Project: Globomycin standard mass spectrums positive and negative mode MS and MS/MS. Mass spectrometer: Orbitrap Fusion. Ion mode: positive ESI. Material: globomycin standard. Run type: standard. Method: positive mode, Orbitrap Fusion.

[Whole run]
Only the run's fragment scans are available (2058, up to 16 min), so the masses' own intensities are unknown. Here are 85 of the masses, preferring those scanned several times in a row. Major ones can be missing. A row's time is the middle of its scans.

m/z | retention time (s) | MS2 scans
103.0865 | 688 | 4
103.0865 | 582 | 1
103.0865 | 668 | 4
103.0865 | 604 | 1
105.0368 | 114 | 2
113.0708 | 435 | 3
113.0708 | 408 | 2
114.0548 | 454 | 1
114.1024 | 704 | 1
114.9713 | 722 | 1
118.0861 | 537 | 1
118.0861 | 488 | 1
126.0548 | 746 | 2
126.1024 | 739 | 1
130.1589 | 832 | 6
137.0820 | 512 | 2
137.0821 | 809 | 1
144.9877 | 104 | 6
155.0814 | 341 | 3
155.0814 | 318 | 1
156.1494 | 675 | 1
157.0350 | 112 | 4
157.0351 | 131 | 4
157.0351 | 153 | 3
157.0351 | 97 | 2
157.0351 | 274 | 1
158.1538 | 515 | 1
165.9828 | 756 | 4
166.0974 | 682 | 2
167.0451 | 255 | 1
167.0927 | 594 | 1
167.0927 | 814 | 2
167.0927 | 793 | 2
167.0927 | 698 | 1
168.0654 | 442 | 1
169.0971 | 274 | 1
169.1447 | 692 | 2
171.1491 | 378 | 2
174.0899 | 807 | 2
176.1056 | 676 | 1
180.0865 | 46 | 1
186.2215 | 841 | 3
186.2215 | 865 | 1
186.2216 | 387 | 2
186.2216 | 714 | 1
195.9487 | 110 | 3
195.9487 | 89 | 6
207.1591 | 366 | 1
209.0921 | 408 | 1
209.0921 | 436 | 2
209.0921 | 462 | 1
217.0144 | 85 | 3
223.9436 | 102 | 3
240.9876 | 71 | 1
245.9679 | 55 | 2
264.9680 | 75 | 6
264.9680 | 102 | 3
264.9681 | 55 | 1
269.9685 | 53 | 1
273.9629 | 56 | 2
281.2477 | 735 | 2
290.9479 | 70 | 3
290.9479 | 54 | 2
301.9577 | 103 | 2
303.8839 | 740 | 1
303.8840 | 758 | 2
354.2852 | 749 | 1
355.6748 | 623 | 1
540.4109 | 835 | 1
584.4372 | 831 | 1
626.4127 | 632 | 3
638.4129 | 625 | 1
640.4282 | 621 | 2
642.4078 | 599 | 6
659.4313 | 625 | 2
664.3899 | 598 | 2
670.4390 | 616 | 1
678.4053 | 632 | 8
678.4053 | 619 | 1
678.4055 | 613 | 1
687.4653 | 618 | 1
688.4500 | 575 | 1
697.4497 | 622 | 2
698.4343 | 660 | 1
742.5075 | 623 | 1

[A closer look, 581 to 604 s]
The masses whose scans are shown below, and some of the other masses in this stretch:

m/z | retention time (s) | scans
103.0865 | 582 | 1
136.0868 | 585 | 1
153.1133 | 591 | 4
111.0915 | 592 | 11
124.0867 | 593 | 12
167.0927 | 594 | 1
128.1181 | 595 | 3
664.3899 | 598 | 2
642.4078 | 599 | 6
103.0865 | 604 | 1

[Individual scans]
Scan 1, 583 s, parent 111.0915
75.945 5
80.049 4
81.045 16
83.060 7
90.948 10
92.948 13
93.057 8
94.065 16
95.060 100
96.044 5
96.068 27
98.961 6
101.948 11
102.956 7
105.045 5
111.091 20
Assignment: Ion formula C6H11N2+; adduct and structure open. (p = 1.00).
Peaks: m/z 111.091 C6H11N2+ (precursor); m/z 95.060 C5H7N2+ loss of CH4; m/z 94.065 C6H8N+ loss of NH3; m/z 83.060 C4H7N2+ loss of C2H4; m/z 81.045 C4H5N2+ loss of C2H6; m/z 80.049 C5H6N+ loss of CH5N

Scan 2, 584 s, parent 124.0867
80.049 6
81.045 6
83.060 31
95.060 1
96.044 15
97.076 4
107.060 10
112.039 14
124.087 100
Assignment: Ion formula C6H10N3+; adduct and structure open. (p = 1.00).
Peaks: m/z 124.087 C6H10N3+ (precursor); m/z 107.060 C6H7N2+ loss of NH3; m/z 97.076 C5H9N2+ loss of HCN; m/z 95.060 C5H7N2+ loss of CH3N; m/z 83.060 C4H7N2+ loss of C2H3N; m/z 81.045 C4H5N2+ loss of C2H5N; m/z 80.049 C5H6N+ loss of CH4N2

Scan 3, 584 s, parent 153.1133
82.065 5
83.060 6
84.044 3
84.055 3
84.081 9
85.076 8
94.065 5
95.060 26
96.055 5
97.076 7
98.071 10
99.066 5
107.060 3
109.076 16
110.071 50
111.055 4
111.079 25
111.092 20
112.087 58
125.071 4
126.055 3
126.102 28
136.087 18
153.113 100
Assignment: Ion formula C7H13N4+; adduct and structure open. (p = 1.00).
Peaks: m/z 153.113 C7H13N4+ (precursor); m/z 136.087 C7H10N3+ loss of NH3; m/z 126.102 C6H12N3+ loss of HCN; m/z 112.087 C5H10N3+ loss of C2H3N; m/z 111.092 C6H11N2+ loss of CH2N2; m/z 110.071 C5H8N3+ loss of C2H5N; m/z 109.076 C6H9N2+ loss of CH4N2; m/z 107.060 C6H7N2+ loss of CH6N2; m/z 98.071 C4H8N3+ loss of C3H5N; m/z 97.076 C5H9N2+ loss of C2H4N2; m/z 96.055 C4H6N3+ loss of C3H7N; m/z 95.060 C5H7N2+ loss of C2H6N2; m/z 94.065 C6H8N+ loss of CH5N3; m/z 85.076 C4H9N2+ loss of C3H4N2; m/z 84.081 C5H10N+ loss of C2H3N3; m/z 84.055 C3H6N3+ loss of C4H7N; m/z 83.060 C4H7N2+ loss of C3H6N2; m/z 82.065 C5H8N+ loss of C2H5N3

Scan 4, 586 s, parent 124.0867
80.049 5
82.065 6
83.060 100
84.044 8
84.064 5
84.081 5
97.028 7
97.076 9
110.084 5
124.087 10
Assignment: Ion formula C6H10N3+; adduct and structure open. (p = 1.00).
Peaks: m/z 124.087 C6H10N3+ (precursor); m/z 97.076 C5H9N2+ loss of HCN; m/z 84.081 C5H10N+ loss of CN2; m/z 83.060 C4H7N2+ loss of C2H3N; m/z 82.065 C5H8N+ loss of CH2N2; m/z 80.049 C5H6N+ loss of CH4N2

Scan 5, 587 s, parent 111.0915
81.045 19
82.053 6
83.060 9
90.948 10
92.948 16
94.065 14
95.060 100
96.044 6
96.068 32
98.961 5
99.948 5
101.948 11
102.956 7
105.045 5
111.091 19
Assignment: Ion formula C6H11N2+; adduct and structure open. (p = 1.00).
Peaks: m/z 111.091 C6H11N2+ (precursor); m/z 95.060 C5H7N2+ loss of CH4; m/z 94.065 C6H8N+ loss of NH3; m/z 83.060 C4H7N2+ loss of C2H4; m/z 81.045 C4H5N2+ loss of C2H6

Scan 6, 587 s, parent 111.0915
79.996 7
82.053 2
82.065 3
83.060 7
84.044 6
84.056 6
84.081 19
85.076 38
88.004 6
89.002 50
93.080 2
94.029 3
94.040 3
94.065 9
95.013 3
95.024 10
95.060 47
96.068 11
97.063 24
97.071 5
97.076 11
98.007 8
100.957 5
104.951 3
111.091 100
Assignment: Ion formula probably C6H11N2+. (p = 0.88).
Peaks: m/z 111.091 C6H11N2+ (precursor); m/z 97.076 C5H9N2+ loss of CH2; m/z 95.060 C5H7N2+ loss of CH4; m/z 94.065 C6H8N+ loss of NH3; m/z 85.076 C4H9N2+ loss of C2H2; m/z 84.081 C5H10N+ loss of HCN; m/z 83.060 C4H7N2+ loss of C2H4; m/z 82.065 C5H8N+ loss of CH3N

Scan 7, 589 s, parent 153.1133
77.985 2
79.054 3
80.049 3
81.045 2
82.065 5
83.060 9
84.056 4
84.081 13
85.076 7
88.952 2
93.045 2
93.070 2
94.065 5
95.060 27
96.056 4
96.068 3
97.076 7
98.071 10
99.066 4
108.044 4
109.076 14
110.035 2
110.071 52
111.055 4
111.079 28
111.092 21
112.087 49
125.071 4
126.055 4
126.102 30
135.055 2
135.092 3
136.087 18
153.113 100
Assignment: Ion formula C7H13N4+; adduct and structure open. (p = 1.00).
Peaks: m/z 153.113 C7H13N4+ (precursor); m/z 136.087 C7H10N3+ loss of NH3; m/z 126.102 C6H12N3+ loss of HCN; m/z 112.087 C5H10N3+ loss of C2H3N; m/z 111.092 C6H11N2+ loss of CH2N2; m/z 110.071 C5H8N3+ loss of C2H5N; m/z 109.076 C6H9N2+ loss of CH4N2; m/z 98.071 C4H8N3+ loss of C3H5N; m/z 97.076 C5H9N2+ loss of C2H4N2; m/z 96.056 C4H6N3+ loss of C3H7N; m/z 95.060 C5H7N2+ loss of C2H6N2; m/z 94.065 C6H8N+ loss of CH5N3; m/z 93.045 C5H5N2+ loss of C2H8N2; m/z 85.076 C4H9N2+ loss of C3H4N2; m/z 84.081 C5H10N+ loss of C2H3N3; m/z 84.056 C3H6N3+ loss of C4H7N; m/z 83.060 C4H7N2+ loss of C3H6N2; m/z 82.065 C5H8N+ loss of C2H5N3; m/z 81.045 C4H5N2+ loss of C3H8N2; m/z 80.049 C5H6N+ loss of C2H7N3

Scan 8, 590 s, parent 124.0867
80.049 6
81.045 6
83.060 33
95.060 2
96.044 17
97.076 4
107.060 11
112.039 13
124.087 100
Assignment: Ion formula C6H10N3+; adduct and structure open. (p = 1.00).
Peaks: m/z 124.087 C6H10N3+ (precursor); m/z 107.060 C6H7N2+ loss of NH3; m/z 97.076 C5H9N2+ loss of HCN; m/z 95.060 C5H7N2+ loss of CH3N; m/z 83.060 C4H7N2+ loss of C2H3N; m/z 81.045 C4H5N2+ loss of C2H5N; m/z 80.049 C5H6N+ loss of CH4N2

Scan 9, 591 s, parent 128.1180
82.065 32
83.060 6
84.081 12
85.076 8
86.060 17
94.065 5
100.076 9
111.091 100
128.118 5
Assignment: Likely formula C6H13N3 ([M+H]+, ion C6H14N3+). (p = 0.91).
Peaks: m/z 128.118 C6H14N3+ (precursor); m/z 111.091 C6H11N2+ loss of NH3; m/z 85.076 C4H9N2+ loss of C2H5N; m/z 84.081 C5H10N+ loss of CH4N2; m/z 83.060 C4H7N2+ loss of C2H7N; m/z 82.065 C5H8N+ loss of CH6N2

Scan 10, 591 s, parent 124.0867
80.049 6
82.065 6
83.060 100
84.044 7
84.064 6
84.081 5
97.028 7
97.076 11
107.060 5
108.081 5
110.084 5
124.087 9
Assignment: Ion formula C6H10N3+; adduct and structure open. (p = 1.00).
Peaks: m/z 124.087 C6H10N3+ (precursor); m/z 107.060 C6H7N2+ loss of NH3; m/z 97.076 C5H9N2+ loss of HCN; m/z 84.081 C5H10N+ loss of CN2; m/z 83.060 C4H7N2+ loss of C2H3N; m/z 82.065 C5H8N+ loss of CH2N2; m/z 80.049 C5H6N+ loss of CH4N2

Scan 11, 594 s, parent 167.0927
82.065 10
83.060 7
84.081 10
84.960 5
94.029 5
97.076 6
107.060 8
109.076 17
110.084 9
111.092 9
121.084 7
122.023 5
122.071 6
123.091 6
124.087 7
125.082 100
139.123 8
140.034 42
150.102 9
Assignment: Likely formula C7H10N4O ([M+H]+, ion C7H11N4O+). (p = 0.81).
Ranked candidates for C7H10N4O [M+H]+: CC(=O)Nc1ncc(C)c(N)n1 (in silico) 0.05; 4-amino-5-formamidomethyl-2-methylpyrimidine, Cc1ncc(CNC=O)c(N)n1 0.04; CC(=O)Nc1nnc(C)c(C)n1 (in silico) 0.03; other 0.88
Peaks: m/z 125.082 C5H9N4+ loss of C2H2O; m/z 124.087 C6H10N3+ loss of HNCO; m/z 122.071 C6H8N3+ loss of CH3NO; m/z 111.092 C6H11N2+ loss of CN2O; m/z 109.076 C6H9N2+ loss of CH2N2O; m/z 107.060 C6H7N2+ loss of CH4N2O; m/z 97.076 C5H9N2+ loss of C2H2N2O; m/z 94.029 C5H4NO+ loss of C2H7N3; m/z 84.081 C5H10N+ loss of C2HN3O; m/z 83.060 C4H7N2+ loss of C3H4N2O; m/z 82.065 C5H8N+ loss of C2H3N3O

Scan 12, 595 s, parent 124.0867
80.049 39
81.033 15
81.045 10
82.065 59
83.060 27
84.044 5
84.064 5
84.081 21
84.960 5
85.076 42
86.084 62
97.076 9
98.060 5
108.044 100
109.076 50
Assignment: Ion formula C6H10N3+; adduct and structure open.

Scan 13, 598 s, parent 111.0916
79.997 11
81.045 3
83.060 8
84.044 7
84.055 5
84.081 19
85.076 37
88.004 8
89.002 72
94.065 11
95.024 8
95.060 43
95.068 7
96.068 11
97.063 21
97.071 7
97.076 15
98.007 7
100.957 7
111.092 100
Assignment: Ion formula probably C6H11N2+. (p = 0.88).
Peaks: m/z 111.092 C6H11N2+ (precursor); m/z 97.076 C5H9N2+ loss of CH2; m/z 95.060 C5H7N2+ loss of CH4; m/z 94.065 C6H8N+ loss of NH3; m/z 85.076 C4H9N2+ loss of C2H2; m/z 84.081 C5H10N+ loss of HCN; m/z 83.060 C4H7N2+ loss of C2H4; m/z 81.045 C4H5N2+ loss of C2H6

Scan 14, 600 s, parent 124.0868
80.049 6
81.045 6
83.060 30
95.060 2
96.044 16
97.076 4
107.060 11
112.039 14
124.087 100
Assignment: Ion formula C6H10N3+; adduct and structure open. This scan alone may not settle the call. (p = 0.98).
Peaks: m/z 124.087 C6H10N3+ (precursor); m/z 107.060 C6H7N2+ loss of NH3; m/z 97.076 C5H9N2+ loss of HCN; m/z 95.060 C5H7N2+ loss of CH3N; m/z 83.060 C4H7N2+ loss of C2H3N; m/z 81.045 C4H5N2+ loss of C2H5N; m/z 80.049 C5H6N+ loss of CH4N2

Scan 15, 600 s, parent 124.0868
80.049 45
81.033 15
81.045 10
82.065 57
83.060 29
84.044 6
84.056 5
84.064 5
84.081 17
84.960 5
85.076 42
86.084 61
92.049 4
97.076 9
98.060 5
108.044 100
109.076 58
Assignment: Ion formula C6H10N3+; adduct and structure open.

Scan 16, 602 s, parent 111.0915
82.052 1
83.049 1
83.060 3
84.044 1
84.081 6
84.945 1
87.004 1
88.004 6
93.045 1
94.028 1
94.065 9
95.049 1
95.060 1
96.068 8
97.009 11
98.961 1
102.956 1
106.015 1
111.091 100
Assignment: Ion formula C6H11N2+; adduct and structure open. (p = 0.99).
Peaks: m/z 111.091 C6H11N2+ (precursor); m/z 95.060 C5H7N2+ loss of CH4; m/z 94.065 C6H8N+ loss of NH3; m/z 84.081 C5H10N+ loss of HCN; m/z 83.060 C4H7N2+ loss of C2H4

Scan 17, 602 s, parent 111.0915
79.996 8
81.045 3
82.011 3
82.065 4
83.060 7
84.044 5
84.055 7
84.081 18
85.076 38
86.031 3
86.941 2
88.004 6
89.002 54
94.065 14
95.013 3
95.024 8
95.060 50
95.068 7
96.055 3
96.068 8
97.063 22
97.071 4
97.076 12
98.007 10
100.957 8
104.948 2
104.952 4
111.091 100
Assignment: Ion formula probably C6H11N2+. (p = 0.88).
Peaks: m/z 111.091 C6H11N2+ (precursor); m/z 97.076 C5H9N2+ loss of CH2; m/z 95.060 C5H7N2+ loss of CH4; m/z 94.065 C6H8N+ loss of NH3; m/z 85.076 C4H9N2+ loss of C2H2; m/z 84.081 C5H10N+ loss of HCN; m/z 83.060 C4H7N2+ loss of C2H4; m/z 82.065 C5H8N+ loss of CH3N; m/z 81.045 C4H5N2+ loss of C2H6

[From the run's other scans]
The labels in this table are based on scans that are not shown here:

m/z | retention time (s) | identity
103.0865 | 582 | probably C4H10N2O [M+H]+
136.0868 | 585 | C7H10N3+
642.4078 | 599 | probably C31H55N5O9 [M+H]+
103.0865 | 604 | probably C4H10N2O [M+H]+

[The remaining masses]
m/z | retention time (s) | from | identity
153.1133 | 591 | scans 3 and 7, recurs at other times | C7H13N4+ (perhaps background, or a peak's tail)
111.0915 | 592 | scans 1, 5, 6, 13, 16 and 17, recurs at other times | C6H11N2+ (perhaps background, or a peak's tail)
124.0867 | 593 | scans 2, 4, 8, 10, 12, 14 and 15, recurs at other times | C6H10N3+ (perhaps background, or a peak's tail)
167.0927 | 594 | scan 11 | probably C7H10N4O [M+H]+
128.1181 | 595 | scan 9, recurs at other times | probably C6H13N3 [M+H]+ (perhaps background, or a peak's tail)
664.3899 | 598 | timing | probably [M+Na]+ of the molecule that gives 642.4078 (C31H55N5O9)

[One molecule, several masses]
- At 599 s, 2 masses probably come from one molecule, C31H55N5O9: 642.4078 [M+H]+ and 664.3899 [M+Na]+.